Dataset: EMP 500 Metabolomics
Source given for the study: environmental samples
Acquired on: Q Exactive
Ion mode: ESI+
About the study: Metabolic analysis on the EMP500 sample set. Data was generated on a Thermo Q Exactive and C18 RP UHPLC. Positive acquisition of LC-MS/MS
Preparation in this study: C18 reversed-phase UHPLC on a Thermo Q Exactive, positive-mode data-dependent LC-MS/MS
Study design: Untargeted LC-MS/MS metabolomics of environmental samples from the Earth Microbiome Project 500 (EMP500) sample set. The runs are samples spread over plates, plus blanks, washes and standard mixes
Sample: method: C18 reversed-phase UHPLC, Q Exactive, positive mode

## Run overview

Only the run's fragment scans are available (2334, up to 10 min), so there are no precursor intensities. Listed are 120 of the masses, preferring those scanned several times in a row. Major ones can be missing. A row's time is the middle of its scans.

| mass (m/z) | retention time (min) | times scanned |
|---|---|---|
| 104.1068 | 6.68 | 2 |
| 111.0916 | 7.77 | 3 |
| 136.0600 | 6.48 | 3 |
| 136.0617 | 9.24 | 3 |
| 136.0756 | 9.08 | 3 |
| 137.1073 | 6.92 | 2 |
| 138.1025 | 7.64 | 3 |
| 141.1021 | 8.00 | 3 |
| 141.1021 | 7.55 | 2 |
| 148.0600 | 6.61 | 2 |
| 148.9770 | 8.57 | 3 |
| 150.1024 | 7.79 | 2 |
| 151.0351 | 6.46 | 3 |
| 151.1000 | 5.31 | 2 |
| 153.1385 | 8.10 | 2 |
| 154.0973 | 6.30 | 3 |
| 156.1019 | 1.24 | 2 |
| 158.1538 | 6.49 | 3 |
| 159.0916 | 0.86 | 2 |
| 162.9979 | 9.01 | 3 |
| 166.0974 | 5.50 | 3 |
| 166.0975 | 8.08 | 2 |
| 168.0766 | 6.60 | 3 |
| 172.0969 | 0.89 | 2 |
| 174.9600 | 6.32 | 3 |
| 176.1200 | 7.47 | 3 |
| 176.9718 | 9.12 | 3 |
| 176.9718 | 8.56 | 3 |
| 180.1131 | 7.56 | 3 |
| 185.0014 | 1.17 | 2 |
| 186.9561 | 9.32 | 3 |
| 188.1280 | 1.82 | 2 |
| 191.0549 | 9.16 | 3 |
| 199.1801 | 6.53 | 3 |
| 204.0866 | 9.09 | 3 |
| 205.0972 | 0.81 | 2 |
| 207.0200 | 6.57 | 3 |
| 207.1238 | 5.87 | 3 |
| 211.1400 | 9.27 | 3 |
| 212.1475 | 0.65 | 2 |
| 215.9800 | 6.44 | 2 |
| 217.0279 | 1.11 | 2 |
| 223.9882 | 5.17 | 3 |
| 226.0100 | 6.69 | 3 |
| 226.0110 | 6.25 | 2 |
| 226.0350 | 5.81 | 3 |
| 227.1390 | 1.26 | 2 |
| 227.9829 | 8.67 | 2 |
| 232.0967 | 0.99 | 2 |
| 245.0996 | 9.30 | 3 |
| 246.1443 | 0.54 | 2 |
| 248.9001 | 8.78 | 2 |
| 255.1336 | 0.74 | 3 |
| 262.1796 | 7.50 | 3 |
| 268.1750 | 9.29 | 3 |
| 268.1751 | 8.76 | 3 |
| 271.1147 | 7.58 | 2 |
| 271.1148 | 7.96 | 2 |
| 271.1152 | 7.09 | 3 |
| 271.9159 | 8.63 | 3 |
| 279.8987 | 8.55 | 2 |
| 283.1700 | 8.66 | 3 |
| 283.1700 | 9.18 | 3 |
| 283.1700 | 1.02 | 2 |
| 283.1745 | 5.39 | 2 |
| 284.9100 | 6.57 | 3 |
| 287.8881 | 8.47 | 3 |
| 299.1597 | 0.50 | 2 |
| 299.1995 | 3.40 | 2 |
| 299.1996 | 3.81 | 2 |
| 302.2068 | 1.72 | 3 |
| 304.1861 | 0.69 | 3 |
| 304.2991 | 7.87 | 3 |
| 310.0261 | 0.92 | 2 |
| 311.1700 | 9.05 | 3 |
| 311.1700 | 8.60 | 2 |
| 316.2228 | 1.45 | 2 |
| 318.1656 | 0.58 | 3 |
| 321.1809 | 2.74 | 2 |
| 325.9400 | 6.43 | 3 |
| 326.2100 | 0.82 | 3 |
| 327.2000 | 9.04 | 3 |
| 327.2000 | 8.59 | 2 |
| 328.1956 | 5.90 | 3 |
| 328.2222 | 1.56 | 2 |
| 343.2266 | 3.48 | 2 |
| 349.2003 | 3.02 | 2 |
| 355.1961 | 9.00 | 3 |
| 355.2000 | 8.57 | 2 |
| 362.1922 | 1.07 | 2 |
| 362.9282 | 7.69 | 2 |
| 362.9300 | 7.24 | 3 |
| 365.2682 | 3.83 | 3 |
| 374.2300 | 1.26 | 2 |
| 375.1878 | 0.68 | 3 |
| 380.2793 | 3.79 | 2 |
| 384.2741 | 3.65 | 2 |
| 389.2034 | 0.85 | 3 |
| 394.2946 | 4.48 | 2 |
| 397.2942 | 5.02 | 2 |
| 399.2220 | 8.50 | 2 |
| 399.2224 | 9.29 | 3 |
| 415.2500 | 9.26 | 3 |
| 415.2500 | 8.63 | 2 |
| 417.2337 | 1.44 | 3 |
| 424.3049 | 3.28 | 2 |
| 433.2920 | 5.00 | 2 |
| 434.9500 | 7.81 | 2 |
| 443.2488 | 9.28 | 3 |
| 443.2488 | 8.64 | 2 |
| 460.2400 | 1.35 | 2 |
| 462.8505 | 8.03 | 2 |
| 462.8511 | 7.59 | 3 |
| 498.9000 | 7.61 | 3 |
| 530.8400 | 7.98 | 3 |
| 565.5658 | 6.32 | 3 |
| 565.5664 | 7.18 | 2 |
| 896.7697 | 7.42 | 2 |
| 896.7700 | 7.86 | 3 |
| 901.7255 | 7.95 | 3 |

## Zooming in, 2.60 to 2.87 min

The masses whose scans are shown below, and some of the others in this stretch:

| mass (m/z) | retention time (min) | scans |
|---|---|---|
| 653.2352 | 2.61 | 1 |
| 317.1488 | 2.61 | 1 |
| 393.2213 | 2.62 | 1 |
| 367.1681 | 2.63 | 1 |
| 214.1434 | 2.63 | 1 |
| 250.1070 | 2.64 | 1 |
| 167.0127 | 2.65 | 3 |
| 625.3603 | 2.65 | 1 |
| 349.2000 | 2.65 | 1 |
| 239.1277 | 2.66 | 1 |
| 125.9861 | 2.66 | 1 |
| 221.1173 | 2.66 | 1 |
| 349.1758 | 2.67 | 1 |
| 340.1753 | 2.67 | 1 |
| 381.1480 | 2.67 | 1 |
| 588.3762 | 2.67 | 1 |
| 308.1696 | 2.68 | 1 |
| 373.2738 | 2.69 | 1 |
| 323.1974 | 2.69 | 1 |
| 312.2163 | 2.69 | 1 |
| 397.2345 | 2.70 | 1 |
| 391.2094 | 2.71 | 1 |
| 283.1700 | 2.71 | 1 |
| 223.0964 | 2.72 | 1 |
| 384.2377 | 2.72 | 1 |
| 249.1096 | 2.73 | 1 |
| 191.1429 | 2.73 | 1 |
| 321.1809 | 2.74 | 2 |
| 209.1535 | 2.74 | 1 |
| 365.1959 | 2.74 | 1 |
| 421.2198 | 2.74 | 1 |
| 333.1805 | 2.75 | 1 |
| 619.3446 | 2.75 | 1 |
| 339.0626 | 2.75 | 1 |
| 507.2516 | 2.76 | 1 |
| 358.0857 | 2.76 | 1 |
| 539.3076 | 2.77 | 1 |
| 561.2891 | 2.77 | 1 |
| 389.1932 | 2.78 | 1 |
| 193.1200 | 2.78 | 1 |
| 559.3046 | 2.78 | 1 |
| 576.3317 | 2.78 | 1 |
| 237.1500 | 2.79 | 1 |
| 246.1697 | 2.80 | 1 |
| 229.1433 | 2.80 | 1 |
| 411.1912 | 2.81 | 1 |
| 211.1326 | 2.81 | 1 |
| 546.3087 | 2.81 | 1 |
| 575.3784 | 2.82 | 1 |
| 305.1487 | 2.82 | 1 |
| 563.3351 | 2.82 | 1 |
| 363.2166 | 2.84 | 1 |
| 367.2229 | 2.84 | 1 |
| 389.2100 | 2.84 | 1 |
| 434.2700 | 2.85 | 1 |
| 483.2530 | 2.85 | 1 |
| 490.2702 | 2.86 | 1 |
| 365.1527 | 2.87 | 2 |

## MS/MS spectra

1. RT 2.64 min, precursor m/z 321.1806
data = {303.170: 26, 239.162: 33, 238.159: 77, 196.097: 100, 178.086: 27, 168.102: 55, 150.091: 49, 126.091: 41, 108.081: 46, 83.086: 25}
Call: Best ion formula, uncertain: C17H25N2O4+.
Peak assignments: 303.170: C17H23N2O3+; 196.097: C10H14NO3+; 178.086: C10H12NO2+; 168.102: C9H14NO2+; 150.091: C9H12NO+; 126.091: C7H12NO+; 108.081: C7H10N+; 83.086: C6H11+

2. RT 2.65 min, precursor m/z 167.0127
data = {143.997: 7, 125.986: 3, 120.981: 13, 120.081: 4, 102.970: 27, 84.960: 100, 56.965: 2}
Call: Likely inorganic or metal-containing ion.

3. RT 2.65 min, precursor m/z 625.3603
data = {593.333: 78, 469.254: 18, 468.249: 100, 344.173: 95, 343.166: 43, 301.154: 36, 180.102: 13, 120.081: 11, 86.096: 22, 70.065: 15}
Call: C34H49N4O7+; most likely C34H48N4O7 as [M+H]+. No structure assigned.
Peak assignments: 593.333: C33H45N4O6+; 468.249: C26H34N3O5+; 344.173: C19H24N2O4+•; 343.166: C19H23N2O4+; 301.154: C17H21N2O3+; 180.102: C10H14NO2+; 120.081: C8H10N+; 86.096: C5H12N+; 70.065: C4H8N+

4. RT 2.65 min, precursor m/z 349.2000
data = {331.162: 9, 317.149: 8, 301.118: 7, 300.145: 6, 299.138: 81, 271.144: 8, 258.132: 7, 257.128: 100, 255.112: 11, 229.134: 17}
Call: The ion is C20H29O5+. A better scan would help confirm this. Much of the strong signal is not assigned to this ion.

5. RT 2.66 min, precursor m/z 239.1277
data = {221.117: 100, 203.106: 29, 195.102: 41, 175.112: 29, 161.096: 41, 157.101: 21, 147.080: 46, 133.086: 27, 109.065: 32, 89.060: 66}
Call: C13H19O4+; most likely C13H18O4 as [M+H]+. No structure assigned.
Peak assignments: 221.117: C13H17O3+; 203.106: C13H15O2+; 195.102: C11H15O3+; 175.112: C12H15O+; 161.096: C11H13O+; 157.101: C12H13+; 147.080: C10H11O+; 133.086: C6H13O3+; 109.065: C7H9O+; 89.060: C4H9O2+
Candidates for C13H18O4 [M+H]+, with the chance of each: CC12CCC(=O)C(CCC(=O)O)C1CCC2=O, p=15%; something else, p=85%

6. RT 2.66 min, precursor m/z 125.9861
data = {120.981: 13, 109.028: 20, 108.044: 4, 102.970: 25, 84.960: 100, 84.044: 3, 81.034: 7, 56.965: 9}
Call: Likely calcium adduct ion: CaC3H4NO2+.

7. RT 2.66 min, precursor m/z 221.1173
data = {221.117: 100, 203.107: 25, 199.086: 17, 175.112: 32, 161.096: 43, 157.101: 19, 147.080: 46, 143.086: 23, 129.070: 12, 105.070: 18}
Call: Appears at about the same time as scan 5, and together they fit one molecule, C13H18O4, as [M+H]+ there and [M+H-H2O]+ here. The ion is then C13H17O3+.
Peak assignments: 221.117: precursor; 203.107: C13H15O2+; 175.112: C12H15O+; 161.096: C11H13O+; 157.101: C12H13+; 147.080: C10H11O+; 143.086: C11H11+; 129.070: C10H9+; 105.070: C8H9+

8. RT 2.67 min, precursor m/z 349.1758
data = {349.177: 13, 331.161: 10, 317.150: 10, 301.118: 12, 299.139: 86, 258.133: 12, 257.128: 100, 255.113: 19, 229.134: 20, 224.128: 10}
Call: C18H25N2O5+; most likely C18H24N2O5 as [M+H]+. No structure assigned.
Peak assignments: 349.177: precursor; 317.150: C17H21N2O4+; 301.118: C16H17N2O4+; 299.139: C17H19N2O3+; 257.128: C15H17N2O2+; 255.113: C15H15N2O2+; 229.134: C14H17N2O+; 224.128: C12H18NO3+

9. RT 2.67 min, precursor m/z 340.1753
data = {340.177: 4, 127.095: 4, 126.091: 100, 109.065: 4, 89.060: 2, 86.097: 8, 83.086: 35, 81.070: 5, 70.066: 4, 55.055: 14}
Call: Best ion formula, uncertain: C17H26NO6+.
Peak assignments: 340.177: precursor; 126.091: C7H12NO+; 109.065: C7H9O+; 86.097: C5H12N+; 83.086: C6H11+; 81.070: C6H9+; 55.055: C4H7+

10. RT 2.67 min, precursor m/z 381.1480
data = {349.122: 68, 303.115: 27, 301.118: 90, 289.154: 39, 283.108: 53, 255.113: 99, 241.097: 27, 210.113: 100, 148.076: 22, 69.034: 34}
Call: Candidate ion formulas, none certain: C18H25N2O5S+ 0.35. Mass differences fit CH4O to 349.122. Small ions: 69.034 C4H5O+.

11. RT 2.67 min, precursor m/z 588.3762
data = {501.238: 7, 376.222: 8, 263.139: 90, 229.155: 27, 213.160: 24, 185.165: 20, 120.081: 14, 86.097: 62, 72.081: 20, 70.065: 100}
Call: C31H50N5O6+; most likely C31H49N5O6 as [M+H]+. No structure assigned.
Peak assignments: 376.222: C20H30N3O4+; 263.139: C14H19N2O3+; 229.155: C11H21N2O3+; 213.160: C11H21N2O2+; 185.165: C10H21N2O+; 120.081: C8H10N+; 86.097: C5H12N+; 72.081: C4H10N+; 70.065: C4H8N+

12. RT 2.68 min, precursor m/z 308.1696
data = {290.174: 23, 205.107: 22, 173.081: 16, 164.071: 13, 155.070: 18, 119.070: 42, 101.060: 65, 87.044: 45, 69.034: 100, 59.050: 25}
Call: C13H26NO7+; most likely C13H22O7 as [M+NH4]+. No structure assigned.
Peak assignments: 205.107: C9H17O5+; 173.081: C8H13O4+; 164.071: C9H10NO2+; 155.070: C8H11O3+; 119.070: C5H11O3+; 101.060: C5H9O2+; 87.044: C4H7O2+; 69.034: C4H5O+; 59.050: C3H7O+
Candidates for C13H22O7 [M+NH4]+, with the chance of each: COC(=O)CC(C)OC(=O)CC(C)OC(=O)CC(C)O, p=11%; something else, p=89%

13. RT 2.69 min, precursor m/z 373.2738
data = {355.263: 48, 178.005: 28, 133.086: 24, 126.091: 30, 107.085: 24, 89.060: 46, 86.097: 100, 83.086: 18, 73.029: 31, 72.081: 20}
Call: Mass differences fit H2O to 355.263. Small ions: 133.086 C6H13O3+, 107.085 C8H11+, 89.060 C4H9O2+, 86.097 C5H12N+, 83.086 C6H11+, 73.029 C3H5O2+, 72.081 C4H10N+. Commonly read as 133.086 (polyethylene glycol unit), 89.060 (polyethylene glycol unit), 86.097 (leucine or isoleucine immonium), though other structures fit.

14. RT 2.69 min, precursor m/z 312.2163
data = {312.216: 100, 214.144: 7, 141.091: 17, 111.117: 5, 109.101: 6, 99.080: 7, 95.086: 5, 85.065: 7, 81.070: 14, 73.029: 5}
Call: The ion is C17H30NO4+.
Peak assignments: 312.216: precursor; 214.144: C11H20NO3+; 141.091: C8H13O2+; 111.117: C8H15+; 109.101: C8H13+; 99.080: C6H11O+; 95.086: C7H11+; 85.065: C5H9O+; 81.070: C6H9+; 73.029: C3H5O2+

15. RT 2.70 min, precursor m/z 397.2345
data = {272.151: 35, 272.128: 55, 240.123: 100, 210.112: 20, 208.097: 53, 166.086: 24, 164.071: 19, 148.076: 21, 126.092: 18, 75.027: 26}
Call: Small ions: 126.092 C7H12NO+.

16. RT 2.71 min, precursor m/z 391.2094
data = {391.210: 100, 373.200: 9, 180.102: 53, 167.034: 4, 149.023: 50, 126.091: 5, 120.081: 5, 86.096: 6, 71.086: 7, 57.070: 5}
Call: Mass differences fit H2O to 373.200. Small ions: 120.081 C8H10N+, 86.096 C5H12N+, 71.086 C5H11+, 57.070 C4H9+.

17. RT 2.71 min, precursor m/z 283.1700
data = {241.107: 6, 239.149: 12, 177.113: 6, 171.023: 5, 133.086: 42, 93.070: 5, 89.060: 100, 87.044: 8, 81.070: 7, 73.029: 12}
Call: Small ions: 133.086 C6H13O3+, 89.060 C4H9O2+, 87.044 C4H7O2+, 81.070 C6H9+, 73.029 C3H5O2+. Commonly read as 133.086 (polyethylene glycol unit), 89.060 (polyethylene glycol unit), though other structures fit.

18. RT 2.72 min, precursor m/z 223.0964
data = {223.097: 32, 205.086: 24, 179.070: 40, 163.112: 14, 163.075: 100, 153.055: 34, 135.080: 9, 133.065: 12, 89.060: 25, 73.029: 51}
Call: The ion is C12H15O4+.
Peak assignments: 223.097: precursor; 205.086: C12H13O3+; 179.070: C10H11O3+; 163.075: C10H11O2+; 153.055: C8H9O3+; 135.080: C9H11O+; 133.065: C9H9O+; 89.060: C4H9O2+; 73.029: C3H5O2+

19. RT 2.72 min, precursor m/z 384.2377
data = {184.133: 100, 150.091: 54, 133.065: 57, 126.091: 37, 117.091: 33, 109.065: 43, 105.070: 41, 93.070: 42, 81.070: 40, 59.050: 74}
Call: The ion is C20H34NO6+.
Peak assignments: 184.133: C10H18NO2+; 150.091: C9H12NO+; 133.065: C9H9O+; 117.091: C6H13O2+; 109.065: C7H9O+; 105.070: C8H9+; 93.070: C7H9+; 81.070: C6H9+; 59.050: C3H7O+

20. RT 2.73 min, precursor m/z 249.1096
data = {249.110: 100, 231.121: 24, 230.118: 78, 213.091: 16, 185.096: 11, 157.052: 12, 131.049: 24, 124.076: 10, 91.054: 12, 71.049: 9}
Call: C12H18NaO4+; most likely C12H18O4 as [M+Na]+. No structure assigned.

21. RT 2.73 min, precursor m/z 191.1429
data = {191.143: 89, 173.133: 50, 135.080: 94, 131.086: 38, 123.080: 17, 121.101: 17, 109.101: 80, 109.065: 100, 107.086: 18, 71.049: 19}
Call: The ion is C13H19O+.
Peak assignments: 191.143: precursor; 173.133: C13H17+; 135.080: C9H11O+; 131.086: C10H11+; 123.080: C8H11O+; 121.101: C9H13+; 109.101: C8H13+; 109.065: C7H9O+; 107.086: C8H11+; 71.049: C4H7O+

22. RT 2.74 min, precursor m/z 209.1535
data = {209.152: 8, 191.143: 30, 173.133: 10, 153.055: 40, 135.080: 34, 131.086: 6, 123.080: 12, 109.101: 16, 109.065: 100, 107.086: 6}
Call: C13H21O2+; most likely C13H20O2 as [M+H]+. No structure assigned.
Peak assignments: 209.152: precursor; 191.143: C13H19O+; 173.133: C13H17+; 135.080: C9H11O+; 131.086: C10H11+; 123.080: C8H11O+; 109.101: C8H13+; 109.065: C7H9O+; 107.086: C8H11+

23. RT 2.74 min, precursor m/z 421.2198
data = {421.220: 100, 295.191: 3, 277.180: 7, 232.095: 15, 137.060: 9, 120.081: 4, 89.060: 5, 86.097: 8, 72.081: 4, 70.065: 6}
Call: Small ions: 120.081 C8H10N+, 89.060 C4H9O2+, 86.097 C5H12N+, 72.081 C4H10N+, 70.065 C4H8N+. Commonly read as 120.081 (phenylalanine immonium), 89.060 (polyethylene glycol unit), 86.097 (leucine or isoleucine immonium), though other structures fit.

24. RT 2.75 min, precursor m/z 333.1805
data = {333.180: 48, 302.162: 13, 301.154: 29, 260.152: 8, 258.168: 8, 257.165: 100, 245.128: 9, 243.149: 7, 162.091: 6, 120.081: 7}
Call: C18H25N2O4+; most likely C18H24N2O4 as [M+H]+. No structure assigned.
Peak assignments: 333.180: precursor; 302.162: C17H22N2O3+•; 301.154: C17H21N2O3+; 257.165: C16H21N2O+; 245.128: C14H17N2O2+; 243.149: C15H19N2O+; 162.091: C10H12NO+; 120.081: C8H10N+

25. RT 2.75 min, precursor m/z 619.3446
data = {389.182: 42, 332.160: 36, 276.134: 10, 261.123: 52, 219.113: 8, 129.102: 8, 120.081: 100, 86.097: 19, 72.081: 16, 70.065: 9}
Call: Small ions: 129.102 C6H13N2O+, 120.081 C8H10N+, 86.097 C5H12N+, 72.081 C4H10N+, 70.065 C4H8N+. Commonly read as 120.081 (phenylalanine immonium), 86.097 (leucine or isoleucine immonium), though other structures fit.

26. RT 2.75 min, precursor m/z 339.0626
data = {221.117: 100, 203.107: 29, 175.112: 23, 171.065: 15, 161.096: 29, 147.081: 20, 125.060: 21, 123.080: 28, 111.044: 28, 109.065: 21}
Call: Small ions: 125.060 C7H9O2+, 123.080 C8H11O+, 111.044 C6H7O2+, 109.065 C7H9O+.

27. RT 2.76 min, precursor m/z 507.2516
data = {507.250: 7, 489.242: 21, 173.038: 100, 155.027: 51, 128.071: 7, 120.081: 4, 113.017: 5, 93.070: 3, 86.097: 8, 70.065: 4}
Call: C26H39N2O6S+; most likely C26H38N2O6S as [M+H]+. No structure assigned. Class: Fatty Acyls.
Peak assignments: 507.250: precursor; 489.242: C26H37N2O5S+; 155.027: C6H7N2OS+; 128.071: C6H10NO2+; 120.081: C8H10N+; 113.017: C4H5N2S+; 86.097: C5H12N+

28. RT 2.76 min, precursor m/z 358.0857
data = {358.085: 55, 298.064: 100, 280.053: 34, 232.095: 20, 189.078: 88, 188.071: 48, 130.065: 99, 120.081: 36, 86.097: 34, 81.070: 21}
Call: Candidate ion formulas, none certain: C11H17N3NaO9+ 0.54. Top candidate: [M+Na]+ of C11H17N3O9. Under C11H17N3NaO9+: assigned ions: 298.064 C9H13N3NaO7+, 280.053 C9H11N3NaO6+, 188.071 C11H10NO2+, 130.065 C9H8N+, 120.081 C8H10N+, 86.097 C5H12N+, 81.070 C6H9+. Mass differences fit C2H4O2 to 298.064.

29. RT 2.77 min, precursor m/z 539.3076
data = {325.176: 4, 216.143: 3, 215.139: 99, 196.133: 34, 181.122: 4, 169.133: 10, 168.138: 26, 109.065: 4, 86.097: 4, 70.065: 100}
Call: Candidate ion formulas, none certain: C26H43N4O8+ 0.16; C27H47N4O3S2+ 0.10. Small ions: 168.138 C10H18NO+, 70.065 C4H8N+. Commonly read as 70.065 (proline immonium), though other structures fit.

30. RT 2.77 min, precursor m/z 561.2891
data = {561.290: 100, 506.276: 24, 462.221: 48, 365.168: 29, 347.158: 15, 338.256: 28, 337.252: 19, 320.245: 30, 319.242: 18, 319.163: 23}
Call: Unknown.

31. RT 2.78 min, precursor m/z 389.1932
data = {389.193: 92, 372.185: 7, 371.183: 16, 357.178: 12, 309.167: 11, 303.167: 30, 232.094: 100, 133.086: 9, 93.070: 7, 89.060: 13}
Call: Best ion formula, uncertain: C20H30NaO6+.
Peak assignments: 389.193: precursor; 371.183: C20H28NaO5+; 309.167: C15H26NaO5+; 133.086: C6H13O3+; 93.070: C7H9+; 89.060: C4H9O2+

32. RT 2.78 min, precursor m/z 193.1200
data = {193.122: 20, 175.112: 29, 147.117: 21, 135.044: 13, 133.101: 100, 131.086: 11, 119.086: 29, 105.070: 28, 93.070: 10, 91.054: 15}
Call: The ion is C12H17O2+.
Peak assignments: 193.122: precursor; 175.112: C12H15O+; 147.117: C11H15+; 135.044: C8H7O2+; 133.101: C10H13+; 131.086: C10H11+; 119.086: C9H11+; 105.070: C8H9+; 93.070: C7H9+; 91.054: C7H7+

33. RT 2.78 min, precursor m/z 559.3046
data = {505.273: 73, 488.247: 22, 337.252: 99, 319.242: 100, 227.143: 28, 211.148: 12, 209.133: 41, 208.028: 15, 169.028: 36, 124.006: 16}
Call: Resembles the [M+H]+ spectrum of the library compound (CC(CCC(=O)NC(CS(=O)(=O)O)C(=O)O)C1CCC2C3C(O)CC4CC(O)CCC4(C)C3CC(O)C12C, m/z 560.2888); the precursor differs by +HN -O. So [M+H]+ of C27H46N2O8S. Most simply O replaced by NH (such as acid to amide), position undetermined. The formula is firmer than the structure.
Peak assignments: 505.273: C27H41N2O5S+; 227.143: C16H19O+; 211.148: C16H19+; 124.006: C2H6NO3S+

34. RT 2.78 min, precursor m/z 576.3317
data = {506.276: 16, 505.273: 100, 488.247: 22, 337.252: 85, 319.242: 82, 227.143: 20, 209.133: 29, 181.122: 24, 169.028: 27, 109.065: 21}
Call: Appears at about the same time as scan 33, and together they fit one molecule, C27H46N2O8S, as [M+H]+ there and [M+NH4]+ here. The ion is then C27H50N3O8S+.
Peak assignments: 505.273: C27H41N2O5S+; 227.143: C16H19O+; 181.122: C11H17O2+; 109.065: C7H9O+

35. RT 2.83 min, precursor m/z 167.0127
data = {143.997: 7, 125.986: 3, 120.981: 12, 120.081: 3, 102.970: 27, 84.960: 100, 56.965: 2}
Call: Likely inorganic or metal-containing ion.

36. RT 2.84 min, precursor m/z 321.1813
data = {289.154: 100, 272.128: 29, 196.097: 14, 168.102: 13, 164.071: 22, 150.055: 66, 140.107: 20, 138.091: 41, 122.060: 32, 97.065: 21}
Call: Best ion formula, uncertain: C17H25N2O4+. A better scan would help confirm this.
Peak assignments: 289.154: C16H21N2O3+; 272.128: C16H18NO3+; 196.097: C10H14NO3+; 168.102: C9H14NO2+; 164.071: C9H10NO2+; 150.055: C8H8NO2+; 140.107: C8H14NO+; 138.091: C8H12NO+; 122.060: C7H8NO+; 97.065: C6H9O+

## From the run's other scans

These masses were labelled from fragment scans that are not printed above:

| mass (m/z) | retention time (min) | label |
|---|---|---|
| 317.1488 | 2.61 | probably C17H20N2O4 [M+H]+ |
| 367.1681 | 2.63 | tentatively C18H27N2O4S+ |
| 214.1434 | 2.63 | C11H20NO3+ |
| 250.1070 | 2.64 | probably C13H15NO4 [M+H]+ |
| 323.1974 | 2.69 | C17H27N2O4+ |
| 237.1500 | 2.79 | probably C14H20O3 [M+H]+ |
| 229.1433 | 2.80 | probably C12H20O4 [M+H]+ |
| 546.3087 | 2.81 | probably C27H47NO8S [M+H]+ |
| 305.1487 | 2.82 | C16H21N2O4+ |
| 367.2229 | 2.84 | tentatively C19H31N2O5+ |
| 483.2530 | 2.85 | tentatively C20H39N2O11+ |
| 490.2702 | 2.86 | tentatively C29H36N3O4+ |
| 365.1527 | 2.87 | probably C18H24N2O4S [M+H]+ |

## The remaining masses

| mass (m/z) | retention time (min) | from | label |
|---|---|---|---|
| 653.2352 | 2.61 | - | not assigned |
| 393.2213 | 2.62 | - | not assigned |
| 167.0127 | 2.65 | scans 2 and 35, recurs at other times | probably an inorganic or metal-containing ion (perhaps background, or a peak's tail) |
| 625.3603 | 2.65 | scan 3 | probably C34H48N4O7 [M+H]+ |
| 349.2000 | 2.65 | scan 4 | probably C20H29O5+ (the spectrum may be mixed) |
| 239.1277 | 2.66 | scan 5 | probably C13H18O4 [M+H]+ |
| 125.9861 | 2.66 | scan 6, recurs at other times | probably a calcium adduct ion (perhaps background, or a peak's tail) |
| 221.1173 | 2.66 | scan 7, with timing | probably [M+H-H2O]+ of the molecule that gives 239.1277 (C13H18O4) |
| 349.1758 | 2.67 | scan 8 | probably C18H24N2O5 [M+H]+ |
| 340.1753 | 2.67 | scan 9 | tentatively C17H26NO6+ |
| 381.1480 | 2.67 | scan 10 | not assigned |
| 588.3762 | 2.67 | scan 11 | probably C31H49N5O6 [M+H]+ |
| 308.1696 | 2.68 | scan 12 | probably C13H22O7 [M+NH4]+ |
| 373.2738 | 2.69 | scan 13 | not assigned |
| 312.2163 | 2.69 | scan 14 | C17H30NO4+ |
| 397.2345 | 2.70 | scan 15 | not assigned |
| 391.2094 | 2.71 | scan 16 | not assigned |
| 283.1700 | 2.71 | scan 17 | not assigned |
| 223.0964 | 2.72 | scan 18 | C12H15O4+ |
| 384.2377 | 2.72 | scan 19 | C20H34NO6+ |
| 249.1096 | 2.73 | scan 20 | probably C12H18O4 [M+Na]+ |
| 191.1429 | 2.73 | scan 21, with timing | probably [M+H-H2O]+ of the molecule that gives 209.1535 (C13H20O2) |
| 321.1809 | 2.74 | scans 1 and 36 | tentatively C17H25N2O4+ |
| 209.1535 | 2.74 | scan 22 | probably C13H20O2 [M+H]+ |
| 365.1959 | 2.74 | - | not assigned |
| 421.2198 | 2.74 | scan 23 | not assigned |
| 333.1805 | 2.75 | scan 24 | probably C18H24N2O4 [M+H]+ |
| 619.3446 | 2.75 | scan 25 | not assigned |
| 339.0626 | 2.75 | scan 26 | not assigned |
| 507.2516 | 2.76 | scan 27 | probably C26H38N2O6S [M+H]+ |
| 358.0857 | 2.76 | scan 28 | not assigned |
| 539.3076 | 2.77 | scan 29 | not assigned |
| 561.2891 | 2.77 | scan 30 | not assigned |
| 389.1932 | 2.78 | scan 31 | tentatively C20H30NaO6+ |
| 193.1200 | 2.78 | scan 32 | C12H17O2+ |
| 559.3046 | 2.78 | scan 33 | probably C27H46N2O8S [M+H]+ |
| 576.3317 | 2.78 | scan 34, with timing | probably [M+NH4]+ of the molecule that gives 559.3046 (C27H46N2O8S) |
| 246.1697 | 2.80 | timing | probably [M+NH4]+ of the molecule that gives 229.1433 (C12H20O4) |
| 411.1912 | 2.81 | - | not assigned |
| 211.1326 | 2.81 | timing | probably [M+H-H2O]+ of the molecule that gives 229.1433 (C12H20O4) |
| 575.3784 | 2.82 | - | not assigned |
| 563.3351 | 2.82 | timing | probably [M+NH4]+ of the molecule that gives 546.3087 (C27H47NO8S) |
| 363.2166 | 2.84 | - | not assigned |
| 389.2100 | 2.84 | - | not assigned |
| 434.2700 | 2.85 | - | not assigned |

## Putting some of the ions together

- At 2.66 min, 2 masses probably come from one molecule, C13H18O4: 239.1277 [M+H]+ and 221.1173 [M+H-H2O]+.
- At 2.74 min, 2 masses probably come from one molecule, C13H20O2: 209.1535 [M+H]+ and 191.1429 [M+H-H2O]+.
- At 2.78 min, 2 masses probably come from one molecule, C27H46N2O8S: 559.3046 [M+H]+ and 576.3317 [M+NH4]+.
- At 2.80 min, 3 masses probably come from one molecule, C12H20O4: 229.1433 [M+H]+, 246.1697 [M+NH4]+ and 211.1326 [M+H-H2O]+.
- At 2.81 min, 2 masses probably come from one molecule, C27H47NO8S: 546.3087 [M+H]+ and 563.3351 [M+NH4]+.